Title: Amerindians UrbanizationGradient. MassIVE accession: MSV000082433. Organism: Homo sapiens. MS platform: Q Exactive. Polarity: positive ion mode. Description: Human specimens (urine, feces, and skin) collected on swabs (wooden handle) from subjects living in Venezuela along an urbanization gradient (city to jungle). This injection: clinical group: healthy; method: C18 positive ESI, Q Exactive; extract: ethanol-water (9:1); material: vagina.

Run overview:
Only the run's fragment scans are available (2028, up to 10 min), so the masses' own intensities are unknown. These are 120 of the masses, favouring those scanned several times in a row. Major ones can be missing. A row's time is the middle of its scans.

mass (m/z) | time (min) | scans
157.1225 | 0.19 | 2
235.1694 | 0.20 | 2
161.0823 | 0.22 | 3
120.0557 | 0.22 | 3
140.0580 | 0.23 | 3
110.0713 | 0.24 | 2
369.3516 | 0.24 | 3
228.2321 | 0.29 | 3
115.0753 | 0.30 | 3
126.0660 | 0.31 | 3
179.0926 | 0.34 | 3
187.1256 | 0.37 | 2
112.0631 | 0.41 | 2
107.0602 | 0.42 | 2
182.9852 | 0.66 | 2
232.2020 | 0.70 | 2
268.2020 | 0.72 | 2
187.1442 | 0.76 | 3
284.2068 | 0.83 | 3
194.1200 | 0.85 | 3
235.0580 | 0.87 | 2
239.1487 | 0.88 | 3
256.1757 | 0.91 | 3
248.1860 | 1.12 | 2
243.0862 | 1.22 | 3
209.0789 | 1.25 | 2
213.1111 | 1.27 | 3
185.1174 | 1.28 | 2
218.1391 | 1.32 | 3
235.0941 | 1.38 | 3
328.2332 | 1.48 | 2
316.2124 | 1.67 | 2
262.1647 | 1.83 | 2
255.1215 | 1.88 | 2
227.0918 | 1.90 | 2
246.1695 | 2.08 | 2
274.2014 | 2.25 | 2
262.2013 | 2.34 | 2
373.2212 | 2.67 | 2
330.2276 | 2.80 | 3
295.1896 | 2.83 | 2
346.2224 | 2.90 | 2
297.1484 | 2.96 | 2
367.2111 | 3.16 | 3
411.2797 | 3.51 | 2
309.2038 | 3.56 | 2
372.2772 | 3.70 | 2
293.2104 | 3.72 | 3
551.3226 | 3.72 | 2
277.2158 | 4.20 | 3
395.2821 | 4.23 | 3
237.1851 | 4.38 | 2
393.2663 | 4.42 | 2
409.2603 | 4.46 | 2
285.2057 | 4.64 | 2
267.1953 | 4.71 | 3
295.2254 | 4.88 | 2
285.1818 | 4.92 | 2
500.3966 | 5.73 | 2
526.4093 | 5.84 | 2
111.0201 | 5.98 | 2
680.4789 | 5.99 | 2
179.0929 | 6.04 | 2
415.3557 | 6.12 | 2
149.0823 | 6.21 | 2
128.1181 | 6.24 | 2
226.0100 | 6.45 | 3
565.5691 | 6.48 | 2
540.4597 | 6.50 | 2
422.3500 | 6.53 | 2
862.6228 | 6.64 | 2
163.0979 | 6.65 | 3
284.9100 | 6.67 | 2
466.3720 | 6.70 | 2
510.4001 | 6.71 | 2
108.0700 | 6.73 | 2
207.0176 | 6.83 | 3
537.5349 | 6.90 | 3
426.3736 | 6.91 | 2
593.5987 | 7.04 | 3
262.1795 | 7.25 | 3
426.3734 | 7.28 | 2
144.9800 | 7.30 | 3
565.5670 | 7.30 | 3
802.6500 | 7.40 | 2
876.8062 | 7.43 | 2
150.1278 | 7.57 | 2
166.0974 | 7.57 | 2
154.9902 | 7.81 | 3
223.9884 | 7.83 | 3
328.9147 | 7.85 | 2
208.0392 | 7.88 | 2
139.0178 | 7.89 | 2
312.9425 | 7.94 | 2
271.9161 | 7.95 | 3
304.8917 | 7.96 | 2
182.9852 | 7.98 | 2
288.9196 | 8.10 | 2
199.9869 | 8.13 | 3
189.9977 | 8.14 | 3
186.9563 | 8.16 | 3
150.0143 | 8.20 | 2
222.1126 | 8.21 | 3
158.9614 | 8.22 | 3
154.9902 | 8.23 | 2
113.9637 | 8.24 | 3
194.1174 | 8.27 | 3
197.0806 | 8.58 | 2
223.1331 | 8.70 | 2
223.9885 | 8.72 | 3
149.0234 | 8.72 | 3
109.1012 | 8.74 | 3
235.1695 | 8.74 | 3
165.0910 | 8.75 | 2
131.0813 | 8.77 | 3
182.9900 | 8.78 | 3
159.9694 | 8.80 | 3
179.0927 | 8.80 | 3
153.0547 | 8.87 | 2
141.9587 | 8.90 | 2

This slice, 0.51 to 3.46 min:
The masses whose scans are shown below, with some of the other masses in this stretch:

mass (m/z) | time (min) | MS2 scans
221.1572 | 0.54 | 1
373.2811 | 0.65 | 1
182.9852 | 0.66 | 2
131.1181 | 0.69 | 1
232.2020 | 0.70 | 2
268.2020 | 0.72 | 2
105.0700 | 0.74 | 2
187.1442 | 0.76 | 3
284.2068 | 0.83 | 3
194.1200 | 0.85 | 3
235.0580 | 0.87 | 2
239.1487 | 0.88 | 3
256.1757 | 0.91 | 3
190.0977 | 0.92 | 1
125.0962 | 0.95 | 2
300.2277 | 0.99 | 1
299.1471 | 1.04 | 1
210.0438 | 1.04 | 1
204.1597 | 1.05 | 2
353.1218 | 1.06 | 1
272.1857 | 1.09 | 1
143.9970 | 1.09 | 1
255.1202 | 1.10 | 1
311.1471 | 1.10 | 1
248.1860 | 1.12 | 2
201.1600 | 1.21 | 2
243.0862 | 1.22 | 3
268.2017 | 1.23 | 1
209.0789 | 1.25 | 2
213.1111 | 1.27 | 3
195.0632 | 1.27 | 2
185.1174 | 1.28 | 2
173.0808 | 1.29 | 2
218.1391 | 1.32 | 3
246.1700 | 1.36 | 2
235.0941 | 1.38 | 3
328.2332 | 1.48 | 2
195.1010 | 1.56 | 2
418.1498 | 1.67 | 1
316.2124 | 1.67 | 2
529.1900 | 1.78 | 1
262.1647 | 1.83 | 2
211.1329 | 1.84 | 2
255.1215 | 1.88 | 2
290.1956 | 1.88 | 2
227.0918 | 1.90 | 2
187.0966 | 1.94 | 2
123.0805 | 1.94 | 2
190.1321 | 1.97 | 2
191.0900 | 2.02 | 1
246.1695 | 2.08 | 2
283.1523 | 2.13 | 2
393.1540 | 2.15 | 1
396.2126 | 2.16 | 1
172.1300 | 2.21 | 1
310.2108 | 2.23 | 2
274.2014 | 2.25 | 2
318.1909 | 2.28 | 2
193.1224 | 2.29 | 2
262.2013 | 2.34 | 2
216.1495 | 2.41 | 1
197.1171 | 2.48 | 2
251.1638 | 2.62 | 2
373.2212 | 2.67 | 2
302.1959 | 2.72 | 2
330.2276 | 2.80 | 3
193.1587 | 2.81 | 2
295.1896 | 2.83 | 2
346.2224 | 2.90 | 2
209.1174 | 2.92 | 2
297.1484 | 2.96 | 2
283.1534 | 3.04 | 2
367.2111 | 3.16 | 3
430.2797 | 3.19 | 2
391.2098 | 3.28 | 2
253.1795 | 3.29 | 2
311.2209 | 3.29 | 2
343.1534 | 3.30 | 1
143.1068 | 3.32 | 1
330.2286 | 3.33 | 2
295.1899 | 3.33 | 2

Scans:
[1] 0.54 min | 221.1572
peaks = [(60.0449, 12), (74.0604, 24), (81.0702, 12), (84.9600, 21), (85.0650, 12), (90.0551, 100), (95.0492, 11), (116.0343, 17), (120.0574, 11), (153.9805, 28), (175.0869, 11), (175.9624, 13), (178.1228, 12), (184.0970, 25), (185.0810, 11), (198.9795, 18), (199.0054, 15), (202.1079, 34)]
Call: Formula: undetermined. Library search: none.

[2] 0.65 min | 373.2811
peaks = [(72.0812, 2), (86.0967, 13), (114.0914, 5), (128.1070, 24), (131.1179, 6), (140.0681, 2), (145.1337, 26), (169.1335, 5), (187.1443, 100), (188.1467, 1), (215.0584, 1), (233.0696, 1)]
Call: The ion is C18H37N4O4+. Confidence 1.00.
Peak formulas, by exact mass:
86.0967: C5H12N+
114.0914: C6H12NO+
128.1070: C7H14NO+
131.1179: C6H15N2O+
145.1337: C7H17N2O+
169.1335: C9H17N2O+
187.1443: C9H19N2O2+

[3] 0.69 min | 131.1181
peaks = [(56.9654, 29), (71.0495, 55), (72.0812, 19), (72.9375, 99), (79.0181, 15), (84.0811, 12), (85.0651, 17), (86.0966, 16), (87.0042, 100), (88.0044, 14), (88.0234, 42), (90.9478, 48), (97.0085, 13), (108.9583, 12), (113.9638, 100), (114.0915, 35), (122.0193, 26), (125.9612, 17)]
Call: Ion C6H15N2O+, likely [M+H]+ of C6H14N2O; structure open. Some main peaks are unassigned, so the spectrum may be mixed.

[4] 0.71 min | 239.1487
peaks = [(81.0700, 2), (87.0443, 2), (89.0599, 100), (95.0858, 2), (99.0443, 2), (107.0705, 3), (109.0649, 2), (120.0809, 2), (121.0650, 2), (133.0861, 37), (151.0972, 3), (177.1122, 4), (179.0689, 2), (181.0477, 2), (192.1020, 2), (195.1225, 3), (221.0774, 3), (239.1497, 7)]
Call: Likely pentaethylene glycol, OCCOCCOCCOCCOCCO (C10H22O6, [M+H]+). Confidence 0.89.
Candidates for C10H22O6 [M+H]+, with the chance of each:
pentaethylene glycol, OCCOCCOCCOCCOCCO: 0.89
not listed: 0.11
Peak formulas, by exact mass:
89.0599: C4H9O2+ (piece *CCOCCO)
239.1497: precursor

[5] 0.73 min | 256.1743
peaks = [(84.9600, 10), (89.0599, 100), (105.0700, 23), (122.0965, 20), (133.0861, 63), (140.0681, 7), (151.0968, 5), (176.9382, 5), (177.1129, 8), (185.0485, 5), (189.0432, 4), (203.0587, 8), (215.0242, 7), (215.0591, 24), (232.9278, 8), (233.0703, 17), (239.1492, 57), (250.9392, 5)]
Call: Appears at about the same time as scan 4, and the two masses fit one molecule, C10H22O6, as [M+H]+ there and [M+NH4]+ here. That would make the ion C10H26NO6+.
Peak formulas, by exact mass:
89.0599: C4H9O2+
105.0700: C8H9+
151.0968: C6H15O4+
177.1129: C8H17O4+
239.1492: C10H23O6+ (NH3 lost)

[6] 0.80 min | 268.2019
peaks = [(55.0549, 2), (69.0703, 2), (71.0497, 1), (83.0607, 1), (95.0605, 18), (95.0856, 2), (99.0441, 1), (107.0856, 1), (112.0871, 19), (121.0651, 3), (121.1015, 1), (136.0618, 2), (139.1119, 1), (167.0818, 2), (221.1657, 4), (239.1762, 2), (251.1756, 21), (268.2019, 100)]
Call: Ion C14H26N3O2+, likely [M+H]+ of C14H25N3O2; structure open. Confidence 0.84.
Peak formulas, by exact mass:
55.0549: C4H7+
69.0703: C5H9+
95.0605: C5H7N2+
95.0856: C7H11+
99.0441: C5H7O2+
107.0856: C8H11+
112.0871: C5H10N3+
121.0651: C8H9O+
139.1119: C9H15O+
167.0818: C8H11N2O2+
221.1657: C13H21N2O+ (CH5NO lost)
239.1762: C13H23N2O2+ (CH3N lost)
251.1756: C14H23N2O2+ (NH3 lost)
268.2019: precursor

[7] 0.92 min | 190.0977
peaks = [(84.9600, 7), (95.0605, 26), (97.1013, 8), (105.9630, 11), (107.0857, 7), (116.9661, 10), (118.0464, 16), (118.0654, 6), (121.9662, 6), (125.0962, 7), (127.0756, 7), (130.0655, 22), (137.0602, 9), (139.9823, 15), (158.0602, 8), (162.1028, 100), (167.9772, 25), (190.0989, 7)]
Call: Best ion formula, uncertain: C10H12N3O+. This spectrum alone may not be enough to confirm it. Confidence 0.55.
Peak formulas, by exact mass:
95.0605: C5H7N2+ (C5H5NO lost)
107.0857: C8H11+ (C2HN3O lost)
118.0654: C8H8N+ (C2H4N2O lost)
130.0655: C9H8N+ (CH4N2O lost)
162.1028: C9H12N3+ (CO lost)
190.0989: precursor

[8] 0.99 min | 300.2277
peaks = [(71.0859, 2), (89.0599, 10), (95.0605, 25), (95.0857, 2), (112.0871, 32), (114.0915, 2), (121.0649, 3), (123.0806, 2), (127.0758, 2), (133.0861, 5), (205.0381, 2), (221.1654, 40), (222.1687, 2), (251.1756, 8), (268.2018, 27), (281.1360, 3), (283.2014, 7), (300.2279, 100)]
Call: Best ion formula, uncertain: C15H30N3O3+. Confidence 0.78.
Peak formulas, by exact mass:
71.0859: C5H11+
95.0605: C5H7N2+
95.0857: C7H11+
112.0871: C5H10N3+
121.0649: C8H9O+
127.0758: C7H11O2+
221.1654: C13H21N2O+
251.1756: C14H23N2O2+
268.2018: C14H26N3O2+ (CH4O lost)
283.2014: C15H27N2O3+ (NH3 lost)
300.2279: precursor

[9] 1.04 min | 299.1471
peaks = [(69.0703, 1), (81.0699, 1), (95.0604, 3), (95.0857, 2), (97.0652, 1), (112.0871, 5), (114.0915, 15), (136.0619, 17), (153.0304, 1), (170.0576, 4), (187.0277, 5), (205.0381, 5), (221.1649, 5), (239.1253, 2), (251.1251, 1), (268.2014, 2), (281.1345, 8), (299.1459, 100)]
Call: Best ion formula, uncertain: C11H19N6O4+. Confidence 0.74.
Peak formulas, by exact mass:
69.0703: C5H9+
81.0699: C6H9+
95.0604: C5H7N2+
95.0857: C7H11+
97.0652: C6H9O+
112.0871: C5H10N3+
114.0915: C6H12NO+
136.0619: C5H6N5+
153.0304: C6H5N2O3+
239.1253: C9H15N6O2+ (C2H4O2 lost)
251.1251: C10H15N6O2+ (CH4O2 lost)
299.1459: precursor

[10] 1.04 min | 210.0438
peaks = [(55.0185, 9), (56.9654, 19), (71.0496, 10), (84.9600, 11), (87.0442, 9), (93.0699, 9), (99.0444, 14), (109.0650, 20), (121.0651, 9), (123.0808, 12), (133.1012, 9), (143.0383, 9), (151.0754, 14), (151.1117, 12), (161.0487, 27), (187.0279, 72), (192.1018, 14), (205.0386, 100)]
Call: Probably not a sample metabolite as such: calcium adduct ion, CaC8H12NO3+. Confidence 0.59.

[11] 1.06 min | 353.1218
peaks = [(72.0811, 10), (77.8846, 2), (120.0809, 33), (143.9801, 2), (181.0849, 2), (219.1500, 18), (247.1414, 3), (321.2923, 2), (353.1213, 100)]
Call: Fragments with one fitting formula: 120.0809 C8H10N+, 72.0811 C4H10N+. Formula: undetermined. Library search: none.

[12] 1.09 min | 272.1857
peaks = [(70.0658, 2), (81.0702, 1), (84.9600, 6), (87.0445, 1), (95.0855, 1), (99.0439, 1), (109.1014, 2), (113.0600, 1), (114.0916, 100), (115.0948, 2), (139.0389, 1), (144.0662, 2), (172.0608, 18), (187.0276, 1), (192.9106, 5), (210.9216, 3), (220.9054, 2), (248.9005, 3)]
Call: Best ion formula, uncertain: C14H26NO4+. This ion alone may not settle the call. Confidence 0.58.
Peak formulas, by exact mass:
114.0916: C6H12NO+
172.0608: C7H10NO4+

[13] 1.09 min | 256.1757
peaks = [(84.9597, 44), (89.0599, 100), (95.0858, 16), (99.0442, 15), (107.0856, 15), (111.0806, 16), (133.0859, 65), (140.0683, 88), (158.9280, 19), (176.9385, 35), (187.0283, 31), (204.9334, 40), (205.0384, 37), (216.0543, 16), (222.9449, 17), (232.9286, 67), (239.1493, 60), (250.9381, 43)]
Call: This mass peaks at the same time as that of scan 4, and the two masses fit one molecule, C10H22O6, as [M+H]+ there and [M+NH4]+ here. Tentatively pentaethylene glycol, OCCOCCOCCOCCOCCO (C10H22O6, [M+NH4]+).

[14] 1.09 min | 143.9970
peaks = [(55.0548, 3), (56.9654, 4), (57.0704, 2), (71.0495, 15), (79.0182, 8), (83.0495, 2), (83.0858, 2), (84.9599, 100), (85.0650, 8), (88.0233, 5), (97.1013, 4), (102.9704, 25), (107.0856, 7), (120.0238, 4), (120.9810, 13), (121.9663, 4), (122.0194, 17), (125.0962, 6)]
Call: Probably not a sample metabolite as such: calcium adduct ion, CaC3H6NO3+. Confidence 0.54.

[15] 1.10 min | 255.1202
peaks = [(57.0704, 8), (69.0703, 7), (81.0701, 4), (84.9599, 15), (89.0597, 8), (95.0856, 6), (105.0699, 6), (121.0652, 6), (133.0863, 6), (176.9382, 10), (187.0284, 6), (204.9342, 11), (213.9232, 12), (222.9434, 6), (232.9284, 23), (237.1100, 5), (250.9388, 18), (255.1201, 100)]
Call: Best ion formula, uncertain: C11H20NaO5+.

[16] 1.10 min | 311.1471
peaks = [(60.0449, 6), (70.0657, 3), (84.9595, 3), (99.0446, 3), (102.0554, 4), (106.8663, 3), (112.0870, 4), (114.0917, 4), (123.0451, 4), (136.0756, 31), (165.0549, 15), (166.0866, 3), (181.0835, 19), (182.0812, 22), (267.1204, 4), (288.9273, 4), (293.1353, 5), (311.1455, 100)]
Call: Fragments with one fitting formula: 114.0917 C6H12NO+, 112.0870 C5H10N3+, 102.0554 C4H8NO2+, 99.0446 C5H7O2+, 70.0657 C4H8N+, 60.0449 C2H6NO+. Tentative formulas, best first: C12H19N6O4+, score 0.49. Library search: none.

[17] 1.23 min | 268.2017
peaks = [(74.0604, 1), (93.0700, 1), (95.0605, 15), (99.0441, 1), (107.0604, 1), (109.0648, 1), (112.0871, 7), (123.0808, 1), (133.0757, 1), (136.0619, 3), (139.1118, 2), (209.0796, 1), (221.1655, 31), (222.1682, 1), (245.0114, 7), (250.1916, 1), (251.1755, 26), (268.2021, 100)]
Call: Ion C14H26N3O2+, likely [M+H]+ of C14H25N3O2; structure open. Confidence 0.82.
Peak formulas, by exact mass:
95.0605: C5H7N2+
112.0871: C5H10N3+
139.1118: C9H15O+
221.1655: C13H21N2O+ (CH5NO lost)
251.1755: C14H23N2O2+ (NH3 lost)
268.2021: precursor

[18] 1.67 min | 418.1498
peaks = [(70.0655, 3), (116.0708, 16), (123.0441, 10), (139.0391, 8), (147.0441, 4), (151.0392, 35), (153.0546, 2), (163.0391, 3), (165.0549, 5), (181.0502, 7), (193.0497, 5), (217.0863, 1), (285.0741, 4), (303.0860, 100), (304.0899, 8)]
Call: The ion is C21H24NO8+. Confidence 0.99. Class: Flavonoids.
Peak formulas, by exact mass:
116.0708: C5H10NO2+
123.0441: C7H7O2+
139.0391: C7H7O3+
147.0441: C9H7O2+
151.0392: C8H7O3+
165.0549: C9H9O3+
181.0502: C9H9O4+
193.0497: C10H9O4+
303.0860: C16H15O6+

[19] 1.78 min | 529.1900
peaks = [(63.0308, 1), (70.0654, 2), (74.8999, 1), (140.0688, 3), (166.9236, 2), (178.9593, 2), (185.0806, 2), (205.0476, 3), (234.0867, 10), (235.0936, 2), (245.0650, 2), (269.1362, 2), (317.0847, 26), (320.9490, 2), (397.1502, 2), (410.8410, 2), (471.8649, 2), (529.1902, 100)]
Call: Ion C22H34NaO13+, likely [M+Na]+ of C22H34O13; structure open. Confidence 0.90.
Peak formulas, by exact mass:
185.0806: C9H13O4+
205.0476: C9H10NaO4+
234.0867: C11H15NaO4+•
235.0936: C11H16NaO4+
245.0650: C10H13O7+
269.1362: C12H22NaO5+
317.0847: C11H18NaO9+
397.1502: C19H25O9+
529.1902: precursor

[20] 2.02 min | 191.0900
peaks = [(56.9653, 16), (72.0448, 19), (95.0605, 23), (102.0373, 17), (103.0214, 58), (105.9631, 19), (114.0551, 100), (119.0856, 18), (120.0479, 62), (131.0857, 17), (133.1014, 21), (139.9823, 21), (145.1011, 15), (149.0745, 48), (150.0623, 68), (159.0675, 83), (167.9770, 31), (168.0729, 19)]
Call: Fragments with one fitting formula: 145.1011 C11H13+, 131.0857 C10H11+, 119.0856 C9H11+, 114.0551 C5H8NO2+, 95.0605 C5H7N2+, 72.0448 C3H6NO+. Formula: undetermined. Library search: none.

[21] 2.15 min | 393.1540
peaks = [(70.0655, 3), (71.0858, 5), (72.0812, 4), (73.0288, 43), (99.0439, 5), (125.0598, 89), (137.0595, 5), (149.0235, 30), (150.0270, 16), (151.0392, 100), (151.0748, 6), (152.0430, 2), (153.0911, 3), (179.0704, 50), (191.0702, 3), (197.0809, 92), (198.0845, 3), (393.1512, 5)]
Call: The ion is C20H25O8+. Confidence 1.00.
Peak formulas, by exact mass:
71.0858: C5H11+
73.0288: C3H5O2+
99.0439: C5H7O2+
125.0598: C7H9O2+
137.0595: C8H9O2+
149.0235: C8H5O3+
151.0392: C8H7O3+
151.0748: C9H11O2+
179.0704: C10H11O3+
197.0809: C10H13O4+
393.1512: precursor

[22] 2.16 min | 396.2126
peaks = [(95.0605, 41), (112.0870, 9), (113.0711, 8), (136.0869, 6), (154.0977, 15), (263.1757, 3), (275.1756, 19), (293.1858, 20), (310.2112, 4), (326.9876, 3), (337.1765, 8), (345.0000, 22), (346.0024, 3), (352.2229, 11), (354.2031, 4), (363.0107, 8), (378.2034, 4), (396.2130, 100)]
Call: Best ion formula, uncertain: C19H30N3O6+. Confidence 0.70.
Peak formulas, by exact mass:
95.0605: C5H7N2+
112.0870: C5H10N3+
113.0711: C5H9N2O+
136.0869: C7H10N3+
154.0977: C7H12N3O+
263.1757: C15H23N2O2+
275.1756: C16H23N2O2+
293.1858: C16H25N2O3+
337.1765: C17H25N2O5+ (C2H5NO lost)
352.2229: C18H30N3O4+ (CO2 lost)
354.2031: C17H28N3O5+ (C2H2O lost)
378.2034: C19H28N3O5+ (H2O lost)
396.2130: precursor

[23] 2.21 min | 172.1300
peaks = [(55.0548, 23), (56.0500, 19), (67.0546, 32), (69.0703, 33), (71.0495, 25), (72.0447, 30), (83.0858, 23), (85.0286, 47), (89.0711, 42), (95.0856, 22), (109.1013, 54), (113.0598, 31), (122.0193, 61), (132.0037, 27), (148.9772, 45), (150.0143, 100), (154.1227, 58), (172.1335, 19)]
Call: Formula: undetermined. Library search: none.

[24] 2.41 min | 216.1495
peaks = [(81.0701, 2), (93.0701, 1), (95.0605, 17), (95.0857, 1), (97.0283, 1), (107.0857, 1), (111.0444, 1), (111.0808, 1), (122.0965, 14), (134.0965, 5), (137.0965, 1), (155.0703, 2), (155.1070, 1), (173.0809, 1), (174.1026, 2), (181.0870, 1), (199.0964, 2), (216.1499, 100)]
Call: Ion C13H18N3+, likely [M+H]+ of C13H17N3; structure open. Confidence 0.94.
Peak formulas, by exact mass:
81.0701: C6H9+
93.0701: C7H9+
95.0605: C5H7N2+
95.0857: C7H11+
107.0857: C8H11+
122.0965: C8H12N+ (C5H6N2 lost)
134.0965: C9H12N+ (C4H6N2 lost)
174.1026: C10H12N3+ (C3H6 lost)
216.1499: precursor

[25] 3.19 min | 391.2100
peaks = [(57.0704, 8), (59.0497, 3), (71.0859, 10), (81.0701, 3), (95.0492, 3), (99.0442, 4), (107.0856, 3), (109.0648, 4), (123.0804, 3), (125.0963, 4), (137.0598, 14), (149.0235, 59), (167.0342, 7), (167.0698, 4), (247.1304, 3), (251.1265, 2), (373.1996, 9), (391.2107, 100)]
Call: Best ion formula, uncertain: C20H32NaO6+. Confidence 0.56.
Peak formulas, by exact mass:
57.0704: C4H9+
59.0497: C3H7O+
71.0859: C5H11+
81.0701: C6H9+
95.0492: C6H7O+
99.0442: C5H7O2+
107.0856: C8H11+
109.0648: C7H9O+
137.0598: C8H9O2+
149.0235: C8H5O3+
167.0342: C8H7O4+
167.0698: C9H11O3+
247.1304: C13H20NaO3+
251.1265: C12H20NaO4+
373.1996: C20H30NaO5+ (H2O lost)
391.2107: precursor

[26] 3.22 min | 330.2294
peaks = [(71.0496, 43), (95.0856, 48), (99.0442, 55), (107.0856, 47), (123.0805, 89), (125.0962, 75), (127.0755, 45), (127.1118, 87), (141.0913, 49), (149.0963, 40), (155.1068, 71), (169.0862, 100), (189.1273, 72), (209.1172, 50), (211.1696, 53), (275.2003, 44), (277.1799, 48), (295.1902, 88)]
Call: Ion C17H32NO5+, likely [M+NH4]+ of C17H28O5; structure open. This scan alone may not settle the call. Confidence 0.77.
Peak formulas, by exact mass:
71.0496: C4H7O+
95.0856: C7H11+
99.0442: C5H7O2+
107.0856: C8H11+
127.0755: C7H11O2+
127.1118: C8H15O+
141.0913: C8H13O2+
149.0963: C10H13O+
155.1068: C9H15O2+
169.0862: C9H13O3+
211.1696: C13H23O2+
277.1799: C17H25O3+ (2 H2O + NH3 lost)
295.1902: C17H27O4+ (H2O + NH3 lost)

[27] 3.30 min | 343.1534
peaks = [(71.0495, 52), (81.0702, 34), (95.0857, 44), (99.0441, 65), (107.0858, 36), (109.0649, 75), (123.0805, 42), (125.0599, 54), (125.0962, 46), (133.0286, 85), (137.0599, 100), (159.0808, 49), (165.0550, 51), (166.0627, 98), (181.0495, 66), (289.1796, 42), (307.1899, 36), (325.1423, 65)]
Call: The ion is C20H23O5+. Confidence 0.99.
Peak formulas, by exact mass:
71.0495: C4H7O+
81.0702: C6H9+
95.0857: C7H11+
99.0441: C5H7O2+
107.0858: C8H11+
109.0649: C7H9O+
125.0599: C7H9O2+
133.0286: C8H5O2+
137.0599: C8H9O2+
159.0808: C11H11O+
165.0550: C9H9O3+
166.0627: C9H10O3+•
181.0495: C9H9O4+
325.1423: C20H21O4+ (H2O lost)

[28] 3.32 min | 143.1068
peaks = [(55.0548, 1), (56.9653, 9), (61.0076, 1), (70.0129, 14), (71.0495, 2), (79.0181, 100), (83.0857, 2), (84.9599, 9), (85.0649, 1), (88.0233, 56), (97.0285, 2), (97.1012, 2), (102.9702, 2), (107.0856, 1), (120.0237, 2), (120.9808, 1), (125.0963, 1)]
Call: Best ion formula, uncertain: C8H15O2+. This ion alone may not settle the call. Some main peaks are unassigned, so the spectrum may be mixed.

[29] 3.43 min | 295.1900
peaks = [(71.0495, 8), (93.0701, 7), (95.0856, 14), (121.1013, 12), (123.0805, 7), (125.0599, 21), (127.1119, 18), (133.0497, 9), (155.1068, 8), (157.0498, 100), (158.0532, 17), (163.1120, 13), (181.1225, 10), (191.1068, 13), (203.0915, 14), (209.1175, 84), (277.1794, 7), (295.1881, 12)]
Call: Ion C17H27O4+, likely [M+H]+ of C17H26O4; structure open. Confidence 0.75.
Peak formulas, by exact mass:
71.0495: C4H7O+
93.0701: C7H9+
95.0856: C7H11+
125.0599: C7H9O2+
127.1119: C8H15O+
133.0497: C5H9O4+
155.1068: C9H15O2+
157.0498: C7H9O4+
163.1120: C11H15O+
181.1225: C11H17O2+
191.1068: C12H15O2+
209.1175: C12H17O3+ (C5H10O lost)
277.1794: C17H25O3+ (H2O lost)
295.1881: precursor

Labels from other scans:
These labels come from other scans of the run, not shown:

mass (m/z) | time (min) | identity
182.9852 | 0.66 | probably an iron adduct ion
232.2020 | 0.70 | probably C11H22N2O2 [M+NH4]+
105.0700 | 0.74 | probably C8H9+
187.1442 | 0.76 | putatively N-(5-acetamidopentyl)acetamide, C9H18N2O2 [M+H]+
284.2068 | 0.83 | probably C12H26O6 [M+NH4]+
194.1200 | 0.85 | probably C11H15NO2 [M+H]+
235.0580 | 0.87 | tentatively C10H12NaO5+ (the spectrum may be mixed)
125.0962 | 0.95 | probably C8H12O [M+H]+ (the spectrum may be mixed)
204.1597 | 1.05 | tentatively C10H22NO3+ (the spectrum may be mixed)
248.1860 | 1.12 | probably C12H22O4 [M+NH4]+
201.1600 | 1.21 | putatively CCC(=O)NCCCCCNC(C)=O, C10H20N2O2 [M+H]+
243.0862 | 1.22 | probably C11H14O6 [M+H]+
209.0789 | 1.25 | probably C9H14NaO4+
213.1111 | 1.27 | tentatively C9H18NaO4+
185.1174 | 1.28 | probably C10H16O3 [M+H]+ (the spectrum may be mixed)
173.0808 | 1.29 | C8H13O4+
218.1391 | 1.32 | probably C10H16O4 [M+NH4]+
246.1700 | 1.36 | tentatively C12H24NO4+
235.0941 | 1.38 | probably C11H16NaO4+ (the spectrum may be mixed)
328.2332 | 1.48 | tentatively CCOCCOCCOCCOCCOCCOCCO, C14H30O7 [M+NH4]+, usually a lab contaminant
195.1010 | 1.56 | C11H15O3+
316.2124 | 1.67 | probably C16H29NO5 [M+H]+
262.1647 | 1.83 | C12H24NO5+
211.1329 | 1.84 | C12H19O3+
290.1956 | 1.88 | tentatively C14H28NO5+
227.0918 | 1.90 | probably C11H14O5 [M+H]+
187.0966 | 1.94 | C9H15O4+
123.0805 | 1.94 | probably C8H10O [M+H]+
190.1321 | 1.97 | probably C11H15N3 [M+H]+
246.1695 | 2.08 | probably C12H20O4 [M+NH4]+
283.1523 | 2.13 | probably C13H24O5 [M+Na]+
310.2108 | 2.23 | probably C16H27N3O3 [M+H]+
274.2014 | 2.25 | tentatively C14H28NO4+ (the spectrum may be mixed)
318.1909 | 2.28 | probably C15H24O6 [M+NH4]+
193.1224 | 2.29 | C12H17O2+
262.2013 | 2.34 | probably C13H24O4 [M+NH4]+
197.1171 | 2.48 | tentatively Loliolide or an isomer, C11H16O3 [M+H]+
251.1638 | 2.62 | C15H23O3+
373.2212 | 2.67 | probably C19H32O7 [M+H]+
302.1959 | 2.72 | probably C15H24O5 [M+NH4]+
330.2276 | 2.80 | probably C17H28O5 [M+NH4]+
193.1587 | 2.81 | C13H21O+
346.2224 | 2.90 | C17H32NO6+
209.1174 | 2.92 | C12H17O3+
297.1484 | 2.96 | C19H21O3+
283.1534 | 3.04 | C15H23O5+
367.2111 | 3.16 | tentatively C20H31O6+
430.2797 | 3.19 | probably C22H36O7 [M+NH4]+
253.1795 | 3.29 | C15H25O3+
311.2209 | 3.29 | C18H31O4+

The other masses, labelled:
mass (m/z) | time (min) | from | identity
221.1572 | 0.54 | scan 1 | unassigned
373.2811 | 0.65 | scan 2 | C18H37N4O4+
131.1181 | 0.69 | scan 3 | probably C6H14N2O [M+H]+ (the spectrum may be mixed)
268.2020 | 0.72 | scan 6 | probably C14H25N3O2 [M+H]+
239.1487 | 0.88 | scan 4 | likely pentaethylene glycol, C10H22O6 [M+H]+, usually a lab contaminant
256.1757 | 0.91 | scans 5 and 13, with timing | probably [M+NH4]+ of the molecule that gives 239.1487 (likely pentaethylene glycol), usually a lab contaminant
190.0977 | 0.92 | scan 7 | tentatively C10H12N3O+
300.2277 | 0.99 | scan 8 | tentatively C15H30N3O3+
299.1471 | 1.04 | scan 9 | tentatively C11H19N6O4+
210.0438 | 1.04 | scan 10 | probably a calcium adduct ion
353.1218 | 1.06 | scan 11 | unassigned
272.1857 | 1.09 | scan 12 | tentatively C14H26NO4+
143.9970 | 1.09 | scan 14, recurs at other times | probably a calcium adduct ion (perhaps background, or a peak's tail)
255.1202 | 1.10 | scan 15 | tentatively C11H20NaO5+
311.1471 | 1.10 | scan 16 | unassigned
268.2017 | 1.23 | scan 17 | probably C14H25N3O2 [M+H]+
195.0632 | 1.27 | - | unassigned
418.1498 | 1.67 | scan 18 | C21H24NO8+
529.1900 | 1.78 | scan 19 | probably C22H34O13 [M+Na]+
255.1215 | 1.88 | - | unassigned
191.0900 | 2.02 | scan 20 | unassigned
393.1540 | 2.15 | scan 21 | C20H25O8+
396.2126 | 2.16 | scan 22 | tentatively C19H30N3O6+
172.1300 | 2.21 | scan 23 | unassigned
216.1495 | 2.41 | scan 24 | probably C13H17N3 [M+H]+
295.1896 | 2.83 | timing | probably [M+H-H2O]+ of the molecule that gives 330.2276 (C17H28O5)
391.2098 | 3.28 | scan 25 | tentatively C20H32NaO6+
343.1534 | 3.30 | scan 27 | C20H23O5+
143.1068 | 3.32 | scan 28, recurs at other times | tentatively C8H15O2+ (the spectrum may be mixed) (perhaps background, or a peak's tail)
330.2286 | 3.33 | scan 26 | probably C17H28O5 [M+NH4]+
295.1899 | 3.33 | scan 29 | probably C17H26O4 [M+H]+

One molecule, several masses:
- At 0.88 min, 2 masses probably come from one molecule, likely pentaethylene glycol (C10H22O6), usually a lab contaminant: 239.1487 [M+H]+ and 256.1757 [M+NH4]+.
- At 2.80 min, 2 masses probably come from one molecule, C17H28O5: 330.2276 [M+NH4]+ and 295.1896 [M+H-H2O]+.